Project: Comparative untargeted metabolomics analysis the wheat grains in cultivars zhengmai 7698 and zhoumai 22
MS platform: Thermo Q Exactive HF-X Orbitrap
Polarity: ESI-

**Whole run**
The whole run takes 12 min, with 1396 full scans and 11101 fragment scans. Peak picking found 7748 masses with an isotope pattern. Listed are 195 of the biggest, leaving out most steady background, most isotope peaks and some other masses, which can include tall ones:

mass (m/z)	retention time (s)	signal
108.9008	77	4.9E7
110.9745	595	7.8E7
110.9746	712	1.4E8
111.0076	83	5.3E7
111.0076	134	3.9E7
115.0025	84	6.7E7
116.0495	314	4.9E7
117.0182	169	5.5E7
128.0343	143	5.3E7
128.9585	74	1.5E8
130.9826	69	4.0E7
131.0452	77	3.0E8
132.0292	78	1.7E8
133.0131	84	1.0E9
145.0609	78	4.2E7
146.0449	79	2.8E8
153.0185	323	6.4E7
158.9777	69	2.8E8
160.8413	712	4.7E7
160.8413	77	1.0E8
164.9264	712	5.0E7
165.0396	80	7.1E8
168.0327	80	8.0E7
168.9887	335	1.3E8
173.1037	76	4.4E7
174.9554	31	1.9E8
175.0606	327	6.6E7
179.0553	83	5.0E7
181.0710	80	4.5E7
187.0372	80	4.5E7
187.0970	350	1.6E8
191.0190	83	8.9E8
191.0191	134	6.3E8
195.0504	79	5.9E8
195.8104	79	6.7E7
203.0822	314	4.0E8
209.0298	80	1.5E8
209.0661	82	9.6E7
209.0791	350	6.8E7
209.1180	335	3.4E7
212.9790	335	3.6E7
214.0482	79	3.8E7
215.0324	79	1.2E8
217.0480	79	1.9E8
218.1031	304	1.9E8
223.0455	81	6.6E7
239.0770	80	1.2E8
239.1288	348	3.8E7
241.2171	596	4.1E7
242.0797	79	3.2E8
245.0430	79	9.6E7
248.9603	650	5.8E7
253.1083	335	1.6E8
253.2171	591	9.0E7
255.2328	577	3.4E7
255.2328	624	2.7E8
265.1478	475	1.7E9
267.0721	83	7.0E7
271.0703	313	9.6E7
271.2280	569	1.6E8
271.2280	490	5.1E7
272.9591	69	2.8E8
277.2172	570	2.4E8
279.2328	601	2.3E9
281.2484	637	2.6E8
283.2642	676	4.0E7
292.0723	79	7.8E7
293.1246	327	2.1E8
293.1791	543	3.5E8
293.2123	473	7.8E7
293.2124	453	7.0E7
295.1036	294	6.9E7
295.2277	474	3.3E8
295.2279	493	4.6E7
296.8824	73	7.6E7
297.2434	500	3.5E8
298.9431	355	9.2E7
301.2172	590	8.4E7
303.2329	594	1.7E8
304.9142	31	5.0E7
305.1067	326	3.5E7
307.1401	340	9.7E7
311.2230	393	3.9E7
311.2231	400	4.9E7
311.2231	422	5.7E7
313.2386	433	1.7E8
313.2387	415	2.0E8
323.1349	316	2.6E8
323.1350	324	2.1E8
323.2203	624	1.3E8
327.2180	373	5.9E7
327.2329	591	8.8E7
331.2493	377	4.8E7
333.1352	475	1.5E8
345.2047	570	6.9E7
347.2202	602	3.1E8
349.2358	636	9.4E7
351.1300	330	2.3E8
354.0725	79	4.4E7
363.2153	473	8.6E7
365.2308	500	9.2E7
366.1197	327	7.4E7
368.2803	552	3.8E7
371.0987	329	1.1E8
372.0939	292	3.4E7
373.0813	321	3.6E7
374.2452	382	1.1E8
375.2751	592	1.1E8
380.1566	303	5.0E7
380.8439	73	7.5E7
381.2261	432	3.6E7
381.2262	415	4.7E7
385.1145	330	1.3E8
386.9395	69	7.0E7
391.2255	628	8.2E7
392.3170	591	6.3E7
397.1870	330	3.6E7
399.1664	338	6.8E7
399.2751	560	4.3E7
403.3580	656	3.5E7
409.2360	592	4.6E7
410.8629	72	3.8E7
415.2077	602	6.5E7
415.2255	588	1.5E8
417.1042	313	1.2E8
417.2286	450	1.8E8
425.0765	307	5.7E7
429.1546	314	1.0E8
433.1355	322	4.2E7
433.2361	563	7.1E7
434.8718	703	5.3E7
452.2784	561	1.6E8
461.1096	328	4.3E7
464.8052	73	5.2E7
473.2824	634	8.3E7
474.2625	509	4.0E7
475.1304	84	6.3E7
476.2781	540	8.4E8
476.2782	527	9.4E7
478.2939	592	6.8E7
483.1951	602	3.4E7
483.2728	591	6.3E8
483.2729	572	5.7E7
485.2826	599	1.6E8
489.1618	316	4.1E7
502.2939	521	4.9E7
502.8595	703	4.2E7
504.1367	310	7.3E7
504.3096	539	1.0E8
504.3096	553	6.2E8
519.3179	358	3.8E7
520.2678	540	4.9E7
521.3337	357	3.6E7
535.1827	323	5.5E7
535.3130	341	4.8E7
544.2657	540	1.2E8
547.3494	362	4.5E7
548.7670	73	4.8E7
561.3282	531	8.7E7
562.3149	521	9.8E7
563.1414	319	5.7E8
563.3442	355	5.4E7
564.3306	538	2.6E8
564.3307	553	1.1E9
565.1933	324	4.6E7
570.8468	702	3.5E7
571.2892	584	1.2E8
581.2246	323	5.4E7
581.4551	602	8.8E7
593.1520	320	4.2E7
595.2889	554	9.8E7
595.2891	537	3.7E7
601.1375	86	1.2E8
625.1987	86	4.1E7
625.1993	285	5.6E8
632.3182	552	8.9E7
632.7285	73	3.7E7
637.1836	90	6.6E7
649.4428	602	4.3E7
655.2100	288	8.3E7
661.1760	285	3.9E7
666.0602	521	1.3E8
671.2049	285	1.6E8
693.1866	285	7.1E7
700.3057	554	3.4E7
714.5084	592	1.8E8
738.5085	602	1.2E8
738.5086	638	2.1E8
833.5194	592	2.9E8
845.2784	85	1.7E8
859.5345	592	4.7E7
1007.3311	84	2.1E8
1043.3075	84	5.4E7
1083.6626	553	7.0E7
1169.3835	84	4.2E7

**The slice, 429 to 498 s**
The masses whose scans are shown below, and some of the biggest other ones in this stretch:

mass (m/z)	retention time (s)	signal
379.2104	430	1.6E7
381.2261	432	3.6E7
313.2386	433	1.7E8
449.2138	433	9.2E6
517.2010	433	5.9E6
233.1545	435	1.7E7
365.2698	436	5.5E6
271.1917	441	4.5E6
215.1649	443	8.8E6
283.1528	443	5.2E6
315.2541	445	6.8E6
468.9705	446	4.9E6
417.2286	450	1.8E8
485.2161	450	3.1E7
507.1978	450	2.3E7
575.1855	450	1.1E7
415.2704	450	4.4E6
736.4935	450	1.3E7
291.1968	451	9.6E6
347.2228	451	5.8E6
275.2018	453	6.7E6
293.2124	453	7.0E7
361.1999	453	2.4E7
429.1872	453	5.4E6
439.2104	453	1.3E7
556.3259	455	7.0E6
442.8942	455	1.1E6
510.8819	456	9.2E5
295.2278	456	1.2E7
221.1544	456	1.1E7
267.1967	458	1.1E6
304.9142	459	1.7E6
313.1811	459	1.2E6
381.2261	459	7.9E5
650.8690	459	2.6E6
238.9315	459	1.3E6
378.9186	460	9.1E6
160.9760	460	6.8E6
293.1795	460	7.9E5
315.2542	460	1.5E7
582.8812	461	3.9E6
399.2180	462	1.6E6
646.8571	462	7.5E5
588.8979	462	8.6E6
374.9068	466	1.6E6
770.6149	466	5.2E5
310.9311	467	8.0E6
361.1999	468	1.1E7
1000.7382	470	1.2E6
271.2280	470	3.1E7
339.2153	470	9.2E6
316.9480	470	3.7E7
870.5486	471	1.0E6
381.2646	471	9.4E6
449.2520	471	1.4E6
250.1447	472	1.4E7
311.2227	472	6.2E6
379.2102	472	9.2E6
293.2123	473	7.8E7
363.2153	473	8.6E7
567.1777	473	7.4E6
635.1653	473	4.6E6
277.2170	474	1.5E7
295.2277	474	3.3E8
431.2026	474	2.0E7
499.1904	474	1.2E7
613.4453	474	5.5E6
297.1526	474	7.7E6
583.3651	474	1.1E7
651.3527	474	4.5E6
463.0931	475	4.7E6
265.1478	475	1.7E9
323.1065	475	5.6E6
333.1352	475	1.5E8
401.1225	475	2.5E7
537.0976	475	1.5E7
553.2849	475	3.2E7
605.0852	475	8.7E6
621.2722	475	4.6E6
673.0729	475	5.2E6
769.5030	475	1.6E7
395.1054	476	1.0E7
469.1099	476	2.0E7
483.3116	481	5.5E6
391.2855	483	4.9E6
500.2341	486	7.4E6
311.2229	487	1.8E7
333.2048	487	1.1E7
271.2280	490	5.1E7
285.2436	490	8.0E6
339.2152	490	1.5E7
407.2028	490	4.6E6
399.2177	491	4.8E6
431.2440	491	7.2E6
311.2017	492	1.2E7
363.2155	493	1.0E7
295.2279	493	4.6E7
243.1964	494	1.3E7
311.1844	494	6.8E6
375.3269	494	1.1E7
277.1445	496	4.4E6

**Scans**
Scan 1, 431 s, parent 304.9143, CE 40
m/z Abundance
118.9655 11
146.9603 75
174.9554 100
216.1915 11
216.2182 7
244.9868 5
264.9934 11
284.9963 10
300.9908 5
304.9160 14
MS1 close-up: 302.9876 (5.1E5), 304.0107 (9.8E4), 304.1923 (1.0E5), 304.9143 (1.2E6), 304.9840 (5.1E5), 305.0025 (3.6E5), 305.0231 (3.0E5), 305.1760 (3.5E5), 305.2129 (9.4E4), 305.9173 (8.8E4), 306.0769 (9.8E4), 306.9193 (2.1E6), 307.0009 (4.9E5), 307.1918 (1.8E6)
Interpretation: Reads as inorganic or metal-containing ion. Estimated probability 0.80. The spectrum may be mixed.

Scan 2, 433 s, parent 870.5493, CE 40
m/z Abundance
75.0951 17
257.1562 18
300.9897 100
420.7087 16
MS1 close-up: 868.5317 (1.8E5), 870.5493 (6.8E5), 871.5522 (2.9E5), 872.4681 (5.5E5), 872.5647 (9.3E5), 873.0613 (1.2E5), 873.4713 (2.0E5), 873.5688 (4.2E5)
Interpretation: Tentative composition C44H82NNaO12P-. Another ion of the same compound would help confirm this. Estimated probability 0.55.

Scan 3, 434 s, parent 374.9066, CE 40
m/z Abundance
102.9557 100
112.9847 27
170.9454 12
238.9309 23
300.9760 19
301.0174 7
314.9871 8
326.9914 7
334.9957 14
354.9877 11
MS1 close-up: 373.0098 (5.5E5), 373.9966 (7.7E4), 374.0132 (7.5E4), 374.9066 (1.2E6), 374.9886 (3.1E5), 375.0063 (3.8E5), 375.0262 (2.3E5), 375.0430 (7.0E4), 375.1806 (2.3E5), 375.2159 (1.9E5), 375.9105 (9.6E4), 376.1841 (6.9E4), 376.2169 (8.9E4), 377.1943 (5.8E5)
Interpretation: Reads as salt cluster ion (C5H5O10ClNa5-). This scan alone may not settle the call. Estimated probability 0.95. The spectrum may be mixed.

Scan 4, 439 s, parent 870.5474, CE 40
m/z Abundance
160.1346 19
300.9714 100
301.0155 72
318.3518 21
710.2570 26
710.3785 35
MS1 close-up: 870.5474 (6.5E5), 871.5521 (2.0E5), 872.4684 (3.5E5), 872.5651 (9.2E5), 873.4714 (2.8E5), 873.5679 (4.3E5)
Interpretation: Tentative composition C44H82NNaO12P-. Another ion of the same compound would help confirm this.

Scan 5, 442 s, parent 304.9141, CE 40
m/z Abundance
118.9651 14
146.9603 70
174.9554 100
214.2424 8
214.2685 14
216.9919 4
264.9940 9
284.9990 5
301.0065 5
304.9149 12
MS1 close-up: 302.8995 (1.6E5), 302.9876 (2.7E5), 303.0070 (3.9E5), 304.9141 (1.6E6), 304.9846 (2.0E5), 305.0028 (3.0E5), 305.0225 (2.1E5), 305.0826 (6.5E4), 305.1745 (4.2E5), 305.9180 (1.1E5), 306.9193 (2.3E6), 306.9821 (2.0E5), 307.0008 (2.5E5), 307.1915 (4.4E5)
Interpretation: Reads as inorganic or metal-containing ion. Estimated probability 0.80.

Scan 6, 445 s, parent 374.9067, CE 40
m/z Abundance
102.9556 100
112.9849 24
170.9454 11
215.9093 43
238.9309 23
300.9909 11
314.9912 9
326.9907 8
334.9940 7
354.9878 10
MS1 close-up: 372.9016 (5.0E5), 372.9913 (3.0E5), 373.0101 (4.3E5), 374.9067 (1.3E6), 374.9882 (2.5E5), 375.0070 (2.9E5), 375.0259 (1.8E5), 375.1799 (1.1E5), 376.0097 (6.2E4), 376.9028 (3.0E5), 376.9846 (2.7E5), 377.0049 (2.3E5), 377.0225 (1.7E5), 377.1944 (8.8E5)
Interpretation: Reads as salt cluster ion (C5H5O10ClNa5-). This scan alone may not settle the call. Estimated probability 0.95.

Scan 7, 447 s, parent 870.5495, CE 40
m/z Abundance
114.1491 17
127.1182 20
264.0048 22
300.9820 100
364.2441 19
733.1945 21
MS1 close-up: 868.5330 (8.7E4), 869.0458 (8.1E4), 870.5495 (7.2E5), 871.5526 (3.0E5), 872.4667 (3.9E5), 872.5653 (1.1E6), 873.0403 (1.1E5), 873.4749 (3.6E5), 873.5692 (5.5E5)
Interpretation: Tentative composition C46H81NO12P-. This scan alone may not settle the call.

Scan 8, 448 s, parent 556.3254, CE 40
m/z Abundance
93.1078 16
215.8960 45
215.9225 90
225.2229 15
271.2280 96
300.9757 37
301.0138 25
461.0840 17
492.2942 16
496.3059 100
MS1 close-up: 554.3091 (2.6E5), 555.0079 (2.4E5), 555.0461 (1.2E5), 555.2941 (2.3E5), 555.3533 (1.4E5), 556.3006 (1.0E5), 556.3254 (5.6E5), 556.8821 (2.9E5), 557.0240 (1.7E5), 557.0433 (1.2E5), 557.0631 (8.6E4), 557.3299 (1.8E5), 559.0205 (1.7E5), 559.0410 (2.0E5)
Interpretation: Composition C25H51NO10P-; not identified further. This scan alone may not settle the call. The spectrum may be mixed.

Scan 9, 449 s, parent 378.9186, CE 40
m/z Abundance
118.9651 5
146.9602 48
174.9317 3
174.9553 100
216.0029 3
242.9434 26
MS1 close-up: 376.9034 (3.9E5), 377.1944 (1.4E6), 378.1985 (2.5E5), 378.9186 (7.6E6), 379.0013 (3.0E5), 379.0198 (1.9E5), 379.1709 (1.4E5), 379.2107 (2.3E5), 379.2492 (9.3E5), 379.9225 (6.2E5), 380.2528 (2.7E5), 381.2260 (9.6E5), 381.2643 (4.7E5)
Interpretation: Reads as inorganic or metal-containing ion. Estimated probability 0.80.

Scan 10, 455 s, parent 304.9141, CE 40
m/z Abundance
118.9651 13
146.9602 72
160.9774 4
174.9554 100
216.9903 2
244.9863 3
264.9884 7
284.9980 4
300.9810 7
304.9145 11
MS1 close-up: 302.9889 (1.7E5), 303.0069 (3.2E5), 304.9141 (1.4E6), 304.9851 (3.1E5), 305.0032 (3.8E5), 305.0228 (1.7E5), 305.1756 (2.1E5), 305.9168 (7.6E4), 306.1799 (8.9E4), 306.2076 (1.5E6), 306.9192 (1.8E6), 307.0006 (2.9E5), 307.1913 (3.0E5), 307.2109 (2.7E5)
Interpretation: Reads as inorganic or metal-containing ion. Estimated probability 0.80.

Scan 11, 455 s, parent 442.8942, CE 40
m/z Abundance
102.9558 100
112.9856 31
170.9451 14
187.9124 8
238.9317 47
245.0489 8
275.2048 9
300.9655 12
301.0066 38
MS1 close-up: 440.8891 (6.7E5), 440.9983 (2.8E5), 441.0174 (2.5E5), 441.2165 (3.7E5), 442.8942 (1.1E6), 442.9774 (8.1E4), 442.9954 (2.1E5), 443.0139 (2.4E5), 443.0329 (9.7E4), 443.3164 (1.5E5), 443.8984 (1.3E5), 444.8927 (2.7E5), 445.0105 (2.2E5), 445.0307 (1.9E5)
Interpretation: Reads as inorganic or metal-containing ion. Estimated probability 0.80.

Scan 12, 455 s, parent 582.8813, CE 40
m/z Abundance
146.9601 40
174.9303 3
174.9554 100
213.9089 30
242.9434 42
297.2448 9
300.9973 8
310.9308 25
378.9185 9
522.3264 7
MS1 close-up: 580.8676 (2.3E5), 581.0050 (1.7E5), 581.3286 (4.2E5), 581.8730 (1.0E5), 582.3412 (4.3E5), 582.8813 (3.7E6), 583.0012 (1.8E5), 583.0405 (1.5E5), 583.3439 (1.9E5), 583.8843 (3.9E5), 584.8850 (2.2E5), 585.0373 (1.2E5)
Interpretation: Reads as inorganic or metal-containing ion. Estimated probability 0.80.

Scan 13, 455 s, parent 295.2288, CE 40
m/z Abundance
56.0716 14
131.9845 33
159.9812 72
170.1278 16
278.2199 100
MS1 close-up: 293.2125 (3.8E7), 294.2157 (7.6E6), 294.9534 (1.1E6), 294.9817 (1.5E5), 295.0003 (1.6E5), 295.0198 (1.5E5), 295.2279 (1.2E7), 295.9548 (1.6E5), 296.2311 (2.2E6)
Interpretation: Tentative composition C18H31O3-. Another ion of the same compound would help confirm this. Some main peaks are unassigned, so the spectrum may be mixed.

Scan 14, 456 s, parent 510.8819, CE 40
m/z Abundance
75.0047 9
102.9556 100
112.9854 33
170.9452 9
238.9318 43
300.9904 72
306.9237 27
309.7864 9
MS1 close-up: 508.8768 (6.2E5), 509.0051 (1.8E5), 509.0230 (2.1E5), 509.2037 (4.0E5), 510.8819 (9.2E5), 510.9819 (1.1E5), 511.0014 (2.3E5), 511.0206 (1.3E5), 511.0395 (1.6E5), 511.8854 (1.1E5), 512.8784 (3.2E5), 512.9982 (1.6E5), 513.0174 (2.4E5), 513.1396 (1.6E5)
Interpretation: Reads as inorganic or metal-containing ion. Estimated probability 0.80.

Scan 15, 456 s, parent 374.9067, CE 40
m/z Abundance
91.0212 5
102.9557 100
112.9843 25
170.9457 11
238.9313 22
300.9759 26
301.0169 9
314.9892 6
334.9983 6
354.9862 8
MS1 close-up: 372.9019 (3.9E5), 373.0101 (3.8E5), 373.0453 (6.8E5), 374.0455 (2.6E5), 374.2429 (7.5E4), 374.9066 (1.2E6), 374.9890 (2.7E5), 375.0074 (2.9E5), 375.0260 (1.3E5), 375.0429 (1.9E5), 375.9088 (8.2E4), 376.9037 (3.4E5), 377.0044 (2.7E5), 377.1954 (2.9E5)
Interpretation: Reads as salt cluster ion (C5H5O10ClNa5-). This scan alone may not settle the call. Estimated probability 0.95.

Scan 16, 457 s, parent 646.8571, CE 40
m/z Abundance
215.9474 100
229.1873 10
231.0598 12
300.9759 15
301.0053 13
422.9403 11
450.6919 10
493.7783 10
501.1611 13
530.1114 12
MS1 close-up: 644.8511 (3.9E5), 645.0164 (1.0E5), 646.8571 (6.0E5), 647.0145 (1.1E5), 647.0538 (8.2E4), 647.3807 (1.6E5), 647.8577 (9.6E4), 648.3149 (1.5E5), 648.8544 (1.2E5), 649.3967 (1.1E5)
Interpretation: Reads as inorganic or metal-containing ion. Estimated probability 0.65.

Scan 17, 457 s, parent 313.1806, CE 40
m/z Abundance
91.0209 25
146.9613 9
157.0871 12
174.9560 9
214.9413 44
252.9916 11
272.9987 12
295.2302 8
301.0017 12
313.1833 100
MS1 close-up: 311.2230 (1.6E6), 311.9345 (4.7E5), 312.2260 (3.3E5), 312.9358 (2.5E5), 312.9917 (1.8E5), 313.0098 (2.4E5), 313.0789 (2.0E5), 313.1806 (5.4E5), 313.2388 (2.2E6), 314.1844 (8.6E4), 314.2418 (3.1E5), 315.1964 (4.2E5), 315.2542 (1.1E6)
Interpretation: No confident match or formula. The spectrum may be mixed.

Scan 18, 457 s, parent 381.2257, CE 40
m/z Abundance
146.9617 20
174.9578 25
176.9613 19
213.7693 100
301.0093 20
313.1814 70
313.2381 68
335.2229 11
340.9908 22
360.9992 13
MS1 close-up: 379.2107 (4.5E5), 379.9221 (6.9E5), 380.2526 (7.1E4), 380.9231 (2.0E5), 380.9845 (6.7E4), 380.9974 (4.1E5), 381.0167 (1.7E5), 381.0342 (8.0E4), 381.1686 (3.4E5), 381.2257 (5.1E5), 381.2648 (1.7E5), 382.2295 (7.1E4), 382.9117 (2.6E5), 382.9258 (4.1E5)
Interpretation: Tentative composition C19H34NaO6-. Another ion of the same compound would help confirm this. The spectrum may be mixed.

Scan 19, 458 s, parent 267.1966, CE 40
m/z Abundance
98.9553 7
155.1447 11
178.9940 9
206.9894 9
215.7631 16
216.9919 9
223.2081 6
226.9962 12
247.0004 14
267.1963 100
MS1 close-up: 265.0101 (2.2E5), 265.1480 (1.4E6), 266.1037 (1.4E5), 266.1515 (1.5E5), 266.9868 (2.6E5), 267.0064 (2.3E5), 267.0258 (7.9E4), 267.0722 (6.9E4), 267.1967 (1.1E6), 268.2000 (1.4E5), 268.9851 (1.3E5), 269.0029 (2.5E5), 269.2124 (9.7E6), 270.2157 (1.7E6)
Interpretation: Tentative composition C16H27O3-. This scan alone may not settle the call.

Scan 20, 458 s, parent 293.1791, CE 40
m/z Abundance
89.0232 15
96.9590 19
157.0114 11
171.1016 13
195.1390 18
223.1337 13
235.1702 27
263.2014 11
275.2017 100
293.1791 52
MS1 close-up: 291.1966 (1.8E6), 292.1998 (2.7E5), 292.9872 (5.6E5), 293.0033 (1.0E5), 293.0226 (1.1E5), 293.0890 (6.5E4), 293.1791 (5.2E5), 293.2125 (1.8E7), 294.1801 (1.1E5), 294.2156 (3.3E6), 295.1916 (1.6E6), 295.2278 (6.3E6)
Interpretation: Tentative composition C14H29O4S-. This spectrum alone may not be enough to confirm it. The spectrum may be mixed.

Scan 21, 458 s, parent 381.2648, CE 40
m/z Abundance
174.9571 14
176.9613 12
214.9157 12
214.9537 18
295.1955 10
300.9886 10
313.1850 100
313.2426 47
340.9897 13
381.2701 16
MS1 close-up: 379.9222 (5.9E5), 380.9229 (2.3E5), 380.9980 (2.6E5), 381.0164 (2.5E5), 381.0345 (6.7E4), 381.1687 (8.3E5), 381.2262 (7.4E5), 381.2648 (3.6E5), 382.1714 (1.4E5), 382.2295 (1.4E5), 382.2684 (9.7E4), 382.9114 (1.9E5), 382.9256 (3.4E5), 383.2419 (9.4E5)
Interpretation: Tentative composition C22H37O5-. This scan alone may not settle the call. Some main peaks are unassigned, so the spectrum may be mixed. The spectrum may be mixed.

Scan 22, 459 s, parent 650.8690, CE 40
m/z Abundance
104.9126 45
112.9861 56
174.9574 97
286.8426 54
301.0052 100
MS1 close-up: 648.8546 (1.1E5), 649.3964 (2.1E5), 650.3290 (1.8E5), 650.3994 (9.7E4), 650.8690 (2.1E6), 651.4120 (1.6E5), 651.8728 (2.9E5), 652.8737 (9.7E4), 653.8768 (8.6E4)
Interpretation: Reads as inorganic or metal-containing ion. Estimated probability 0.65.

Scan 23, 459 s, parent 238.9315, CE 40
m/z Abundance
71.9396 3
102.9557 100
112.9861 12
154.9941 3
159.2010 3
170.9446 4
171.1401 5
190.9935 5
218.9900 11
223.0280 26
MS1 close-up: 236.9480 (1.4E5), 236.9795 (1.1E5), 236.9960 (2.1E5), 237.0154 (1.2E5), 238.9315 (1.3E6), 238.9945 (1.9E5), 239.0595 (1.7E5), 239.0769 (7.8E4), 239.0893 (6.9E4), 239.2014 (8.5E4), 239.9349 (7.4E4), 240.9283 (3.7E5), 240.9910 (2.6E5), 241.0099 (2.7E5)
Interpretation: Reads as salt cluster ion (C3H3O6ClNa3-). Estimated probability 0.93.

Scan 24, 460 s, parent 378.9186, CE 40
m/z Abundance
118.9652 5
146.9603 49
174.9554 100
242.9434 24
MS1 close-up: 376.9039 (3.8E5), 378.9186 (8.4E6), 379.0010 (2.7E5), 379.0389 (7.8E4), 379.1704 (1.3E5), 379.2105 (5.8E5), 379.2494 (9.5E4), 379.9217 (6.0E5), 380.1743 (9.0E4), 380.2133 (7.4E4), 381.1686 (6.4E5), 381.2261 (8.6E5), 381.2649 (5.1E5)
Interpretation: Reads as inorganic or metal-containing ion. Estimated probability 0.80.

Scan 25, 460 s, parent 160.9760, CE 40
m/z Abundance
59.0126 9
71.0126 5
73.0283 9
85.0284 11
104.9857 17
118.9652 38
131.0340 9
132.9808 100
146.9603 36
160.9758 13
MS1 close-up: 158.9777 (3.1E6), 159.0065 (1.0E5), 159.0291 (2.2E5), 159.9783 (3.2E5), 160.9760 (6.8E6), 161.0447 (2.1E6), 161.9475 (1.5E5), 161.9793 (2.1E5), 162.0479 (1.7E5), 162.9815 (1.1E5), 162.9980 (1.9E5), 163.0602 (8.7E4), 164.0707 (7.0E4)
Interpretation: Precursor loses CO to 132.9808, C2H2O to 118.9652.

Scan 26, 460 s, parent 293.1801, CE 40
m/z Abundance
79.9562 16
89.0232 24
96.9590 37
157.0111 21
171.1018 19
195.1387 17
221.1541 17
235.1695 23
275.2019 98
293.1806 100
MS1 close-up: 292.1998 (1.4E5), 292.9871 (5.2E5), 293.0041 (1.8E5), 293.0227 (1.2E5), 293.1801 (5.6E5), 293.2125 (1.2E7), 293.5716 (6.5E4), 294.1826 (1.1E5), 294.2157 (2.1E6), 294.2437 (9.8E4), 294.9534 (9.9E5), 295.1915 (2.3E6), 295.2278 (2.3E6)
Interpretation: Unknown. The spectrum may be mixed.

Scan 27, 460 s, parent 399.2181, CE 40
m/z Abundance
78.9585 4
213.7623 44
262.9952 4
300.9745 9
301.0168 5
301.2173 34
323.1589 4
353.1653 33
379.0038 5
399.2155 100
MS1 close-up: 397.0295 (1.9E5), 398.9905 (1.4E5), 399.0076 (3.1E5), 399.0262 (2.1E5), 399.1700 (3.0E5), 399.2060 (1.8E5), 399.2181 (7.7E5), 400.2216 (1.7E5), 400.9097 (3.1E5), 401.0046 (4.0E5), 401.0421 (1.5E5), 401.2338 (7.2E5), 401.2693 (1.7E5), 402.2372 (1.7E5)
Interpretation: Composition C24H31O5-; not identified further. Another ion of the same compound would help confirm this. The spectrum may be mixed.

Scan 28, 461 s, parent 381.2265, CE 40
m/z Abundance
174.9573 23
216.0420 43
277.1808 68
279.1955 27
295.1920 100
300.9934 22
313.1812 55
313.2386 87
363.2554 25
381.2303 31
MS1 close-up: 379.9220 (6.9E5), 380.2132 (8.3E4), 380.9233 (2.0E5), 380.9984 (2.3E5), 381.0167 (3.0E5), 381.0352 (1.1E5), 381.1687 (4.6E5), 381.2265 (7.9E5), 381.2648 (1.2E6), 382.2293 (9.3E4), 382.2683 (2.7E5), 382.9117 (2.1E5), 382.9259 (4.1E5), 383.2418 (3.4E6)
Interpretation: Tentative composition C19H34NaO6-. Another ion of the same compound would help confirm this. The spectrum may be mixed.

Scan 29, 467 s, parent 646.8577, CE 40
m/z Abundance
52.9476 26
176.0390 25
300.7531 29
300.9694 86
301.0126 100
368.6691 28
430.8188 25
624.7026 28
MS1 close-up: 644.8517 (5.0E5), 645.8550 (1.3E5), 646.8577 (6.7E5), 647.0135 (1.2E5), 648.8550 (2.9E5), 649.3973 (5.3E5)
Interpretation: Reads as inorganic or metal-containing ion. Estimated probability 0.65.

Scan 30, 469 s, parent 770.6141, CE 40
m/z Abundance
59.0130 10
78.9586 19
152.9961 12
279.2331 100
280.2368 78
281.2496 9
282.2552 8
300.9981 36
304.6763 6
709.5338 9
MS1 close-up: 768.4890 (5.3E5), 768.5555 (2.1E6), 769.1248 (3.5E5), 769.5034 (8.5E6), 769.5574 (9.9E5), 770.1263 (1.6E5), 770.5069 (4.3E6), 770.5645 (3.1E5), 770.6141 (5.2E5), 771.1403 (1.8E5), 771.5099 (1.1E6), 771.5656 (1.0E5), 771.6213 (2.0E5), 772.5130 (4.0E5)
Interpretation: Tentative composition C44H84NO9-. The spectrum may be mixed.

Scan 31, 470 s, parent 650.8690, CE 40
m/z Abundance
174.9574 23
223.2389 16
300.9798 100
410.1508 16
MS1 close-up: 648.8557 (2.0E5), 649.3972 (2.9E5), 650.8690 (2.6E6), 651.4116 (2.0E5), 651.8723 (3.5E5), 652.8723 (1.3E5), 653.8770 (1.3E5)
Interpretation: Reads as inorganic or metal-containing ion. Estimated probability 0.65.

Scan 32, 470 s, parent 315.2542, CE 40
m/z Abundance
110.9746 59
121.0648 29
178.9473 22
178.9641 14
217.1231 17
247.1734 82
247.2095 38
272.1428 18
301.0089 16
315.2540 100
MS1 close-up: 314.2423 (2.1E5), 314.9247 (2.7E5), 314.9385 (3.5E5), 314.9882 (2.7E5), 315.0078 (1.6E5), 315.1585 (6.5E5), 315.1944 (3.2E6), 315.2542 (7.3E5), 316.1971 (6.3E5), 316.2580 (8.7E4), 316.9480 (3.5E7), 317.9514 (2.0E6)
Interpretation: Tentative composition C18H35O4-. The spectrum may be mixed.

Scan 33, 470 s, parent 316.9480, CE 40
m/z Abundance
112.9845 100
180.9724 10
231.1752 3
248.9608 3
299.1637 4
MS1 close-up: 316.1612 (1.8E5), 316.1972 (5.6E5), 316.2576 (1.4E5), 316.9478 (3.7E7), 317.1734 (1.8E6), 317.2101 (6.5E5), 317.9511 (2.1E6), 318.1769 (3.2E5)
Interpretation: Reads as salt cluster ion (C5HO6F6Na2-). Estimated probability 0.95.

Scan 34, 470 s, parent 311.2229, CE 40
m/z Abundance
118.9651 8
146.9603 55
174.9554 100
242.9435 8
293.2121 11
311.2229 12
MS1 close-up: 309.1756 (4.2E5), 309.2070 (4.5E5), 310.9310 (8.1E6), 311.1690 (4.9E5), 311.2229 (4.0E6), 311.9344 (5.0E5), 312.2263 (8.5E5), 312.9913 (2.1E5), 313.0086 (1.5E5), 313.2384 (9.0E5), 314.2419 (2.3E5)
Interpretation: Composition C18H31O4-; not identified further. Another ion of the same compound would help confirm this. Some main peaks are unassigned, so the spectrum may be mixed. The spectrum may be mixed.

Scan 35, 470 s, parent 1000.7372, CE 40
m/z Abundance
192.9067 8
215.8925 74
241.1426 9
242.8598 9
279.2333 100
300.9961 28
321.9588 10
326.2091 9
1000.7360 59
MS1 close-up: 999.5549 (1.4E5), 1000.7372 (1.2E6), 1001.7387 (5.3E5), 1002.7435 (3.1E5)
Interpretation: Tentative composition C59H103NO9P-. This scan alone may not settle the call.

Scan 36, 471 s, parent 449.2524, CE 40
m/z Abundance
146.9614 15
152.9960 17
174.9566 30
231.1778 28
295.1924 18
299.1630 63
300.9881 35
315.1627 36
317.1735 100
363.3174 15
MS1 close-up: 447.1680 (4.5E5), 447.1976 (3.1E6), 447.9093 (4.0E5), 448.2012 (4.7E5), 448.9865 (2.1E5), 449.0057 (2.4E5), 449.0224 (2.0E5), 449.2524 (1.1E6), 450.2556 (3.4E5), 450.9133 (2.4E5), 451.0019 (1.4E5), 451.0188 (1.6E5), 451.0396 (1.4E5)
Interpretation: Tentative composition C23H38NaO7-. Another ion of the same compound would help confirm this.

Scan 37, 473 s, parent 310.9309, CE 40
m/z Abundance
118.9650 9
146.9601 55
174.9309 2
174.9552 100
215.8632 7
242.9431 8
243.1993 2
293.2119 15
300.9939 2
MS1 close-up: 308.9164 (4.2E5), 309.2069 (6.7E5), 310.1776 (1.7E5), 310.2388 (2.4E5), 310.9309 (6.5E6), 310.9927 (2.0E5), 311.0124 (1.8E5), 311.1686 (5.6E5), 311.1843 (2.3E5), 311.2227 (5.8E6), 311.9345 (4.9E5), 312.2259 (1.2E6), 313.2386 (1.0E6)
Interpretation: Reads as inorganic or metal-containing ion. Estimated probability 0.80. The spectrum may be mixed.

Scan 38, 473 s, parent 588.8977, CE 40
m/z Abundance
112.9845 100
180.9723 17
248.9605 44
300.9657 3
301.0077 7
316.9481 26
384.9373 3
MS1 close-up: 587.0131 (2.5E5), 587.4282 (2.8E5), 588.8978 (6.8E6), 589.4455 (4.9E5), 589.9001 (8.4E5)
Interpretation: Reads as inorganic or metal-containing ion. Estimated probability 0.80.

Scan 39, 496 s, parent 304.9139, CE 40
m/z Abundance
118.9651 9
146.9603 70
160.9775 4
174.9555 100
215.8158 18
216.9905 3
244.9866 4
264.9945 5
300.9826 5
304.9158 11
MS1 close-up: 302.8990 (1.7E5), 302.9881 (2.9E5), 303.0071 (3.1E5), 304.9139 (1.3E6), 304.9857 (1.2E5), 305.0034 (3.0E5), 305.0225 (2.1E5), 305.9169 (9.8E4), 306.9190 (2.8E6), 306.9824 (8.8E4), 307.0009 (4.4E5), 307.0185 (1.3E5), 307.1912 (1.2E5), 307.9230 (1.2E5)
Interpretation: Reads as inorganic or metal-containing ion. Estimated probability 0.80.

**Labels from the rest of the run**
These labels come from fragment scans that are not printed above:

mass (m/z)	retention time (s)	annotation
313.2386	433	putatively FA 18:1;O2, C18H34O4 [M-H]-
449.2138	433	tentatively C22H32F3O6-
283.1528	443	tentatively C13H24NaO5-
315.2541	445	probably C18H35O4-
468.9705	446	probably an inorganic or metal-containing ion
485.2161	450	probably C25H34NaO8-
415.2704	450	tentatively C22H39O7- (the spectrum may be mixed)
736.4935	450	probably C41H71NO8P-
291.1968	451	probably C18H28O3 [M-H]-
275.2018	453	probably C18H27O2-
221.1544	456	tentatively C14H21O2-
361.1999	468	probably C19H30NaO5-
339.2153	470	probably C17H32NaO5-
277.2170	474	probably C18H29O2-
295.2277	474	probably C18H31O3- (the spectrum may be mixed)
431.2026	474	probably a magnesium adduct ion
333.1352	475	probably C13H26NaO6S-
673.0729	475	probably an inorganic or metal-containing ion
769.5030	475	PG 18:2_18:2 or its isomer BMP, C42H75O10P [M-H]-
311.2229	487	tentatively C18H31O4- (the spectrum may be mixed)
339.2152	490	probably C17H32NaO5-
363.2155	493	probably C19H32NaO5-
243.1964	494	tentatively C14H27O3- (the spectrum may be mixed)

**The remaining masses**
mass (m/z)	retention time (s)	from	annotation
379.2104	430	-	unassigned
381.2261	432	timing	probably [M-H+HCOONa]- of the molecule that gives 313.2386 (putatively FA 18:1;O2)
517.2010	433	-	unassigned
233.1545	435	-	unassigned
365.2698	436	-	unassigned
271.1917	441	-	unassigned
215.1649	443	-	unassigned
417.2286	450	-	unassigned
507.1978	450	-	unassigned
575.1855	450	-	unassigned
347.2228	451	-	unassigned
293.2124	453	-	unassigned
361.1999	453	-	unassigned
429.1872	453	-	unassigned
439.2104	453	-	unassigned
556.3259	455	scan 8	probably C25H51NO10P- (the spectrum may be mixed)
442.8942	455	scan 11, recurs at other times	probably an inorganic or metal-containing ion (perhaps background, or a peak's tail)
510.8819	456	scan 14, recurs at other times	probably an inorganic or metal-containing ion (perhaps background, or a peak's tail)
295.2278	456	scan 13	tentatively C18H31O3- (the spectrum may be mixed)
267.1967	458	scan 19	tentatively C16H27O3-
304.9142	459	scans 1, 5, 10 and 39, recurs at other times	probably an inorganic or metal-containing ion (perhaps background, or a peak's tail)
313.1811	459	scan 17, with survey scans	probably an isotope peak of 311.1842
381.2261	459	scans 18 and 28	tentatively C19H34NaO6- (the spectrum may be mixed)
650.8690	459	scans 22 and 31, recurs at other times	probably an inorganic or metal-containing ion (perhaps background, or a peak's tail)
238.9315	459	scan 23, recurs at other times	probably a salt cluster ion (perhaps background, or a peak's tail)
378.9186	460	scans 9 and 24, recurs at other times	probably an inorganic or metal-containing ion (perhaps background, or a peak's tail)
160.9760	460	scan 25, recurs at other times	unassigned (perhaps background, or a peak's tail)
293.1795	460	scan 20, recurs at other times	tentatively C14H29O4S- (the spectrum may be mixed) (perhaps background, or a peak's tail)
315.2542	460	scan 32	tentatively C18H35O4- (the spectrum may be mixed)
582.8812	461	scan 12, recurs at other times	probably an inorganic or metal-containing ion (perhaps background, or a peak's tail)
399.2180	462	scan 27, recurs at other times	probably C24H31O5- (the spectrum may be mixed) (perhaps background, or a peak's tail)
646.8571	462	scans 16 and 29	probably an inorganic or metal-containing ion
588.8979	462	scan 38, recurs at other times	probably an inorganic or metal-containing ion (perhaps background, or a peak's tail)
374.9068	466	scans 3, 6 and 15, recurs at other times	probably a salt cluster ion (perhaps background, or a peak's tail)
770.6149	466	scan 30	tentatively C44H84NO9- (the spectrum may be mixed)
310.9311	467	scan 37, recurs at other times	probably an inorganic or metal-containing ion (perhaps background, or a peak's tail)
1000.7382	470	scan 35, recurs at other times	tentatively C59H103NO9P- (perhaps background, or a peak's tail)
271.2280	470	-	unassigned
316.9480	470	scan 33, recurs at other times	probably a salt cluster ion (perhaps background, or a peak's tail)
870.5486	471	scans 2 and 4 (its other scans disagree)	tentatively C44H82NNaO12P-
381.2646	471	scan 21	tentatively C22H37O5- (the spectrum may be mixed)
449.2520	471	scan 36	tentatively C23H38NaO7-
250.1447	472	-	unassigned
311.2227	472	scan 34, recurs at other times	probably C18H31O4- (the spectrum may be mixed) (perhaps background, or a peak's tail)
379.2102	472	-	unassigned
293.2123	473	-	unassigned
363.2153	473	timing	probably [M-H+HCOONa]- of the molecule that gives 295.2277 (C18H32O3)
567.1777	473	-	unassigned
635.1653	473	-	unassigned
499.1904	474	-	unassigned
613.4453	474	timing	probably [2M+Na-2H]- of the molecule that gives 295.2277 (C18H32O3)
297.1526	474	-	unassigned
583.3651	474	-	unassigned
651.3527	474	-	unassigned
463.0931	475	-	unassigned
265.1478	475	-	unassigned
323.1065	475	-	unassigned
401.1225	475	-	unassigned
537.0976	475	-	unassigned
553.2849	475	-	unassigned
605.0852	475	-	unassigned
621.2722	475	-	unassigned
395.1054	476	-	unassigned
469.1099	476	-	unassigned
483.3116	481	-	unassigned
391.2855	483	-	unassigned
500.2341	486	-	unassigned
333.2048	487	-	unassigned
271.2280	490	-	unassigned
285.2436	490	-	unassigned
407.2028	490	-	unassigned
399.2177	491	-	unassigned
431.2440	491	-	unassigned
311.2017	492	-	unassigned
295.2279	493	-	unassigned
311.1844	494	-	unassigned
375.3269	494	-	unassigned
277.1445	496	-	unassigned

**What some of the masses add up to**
- At 433 s, 2 masses probably come from one molecule, putatively FA 18:1;O2 (C18H34O4): 313.2386 [M-H]- and 381.2261 [M-H+HCOONa]-.
- At 474 s, 3 masses probably come from one molecule, C18H32O3: 295.2277 [M-H]-, 363.2153 [M-H+HCOONa]- and 613.4453 [2M+Na-2H]-.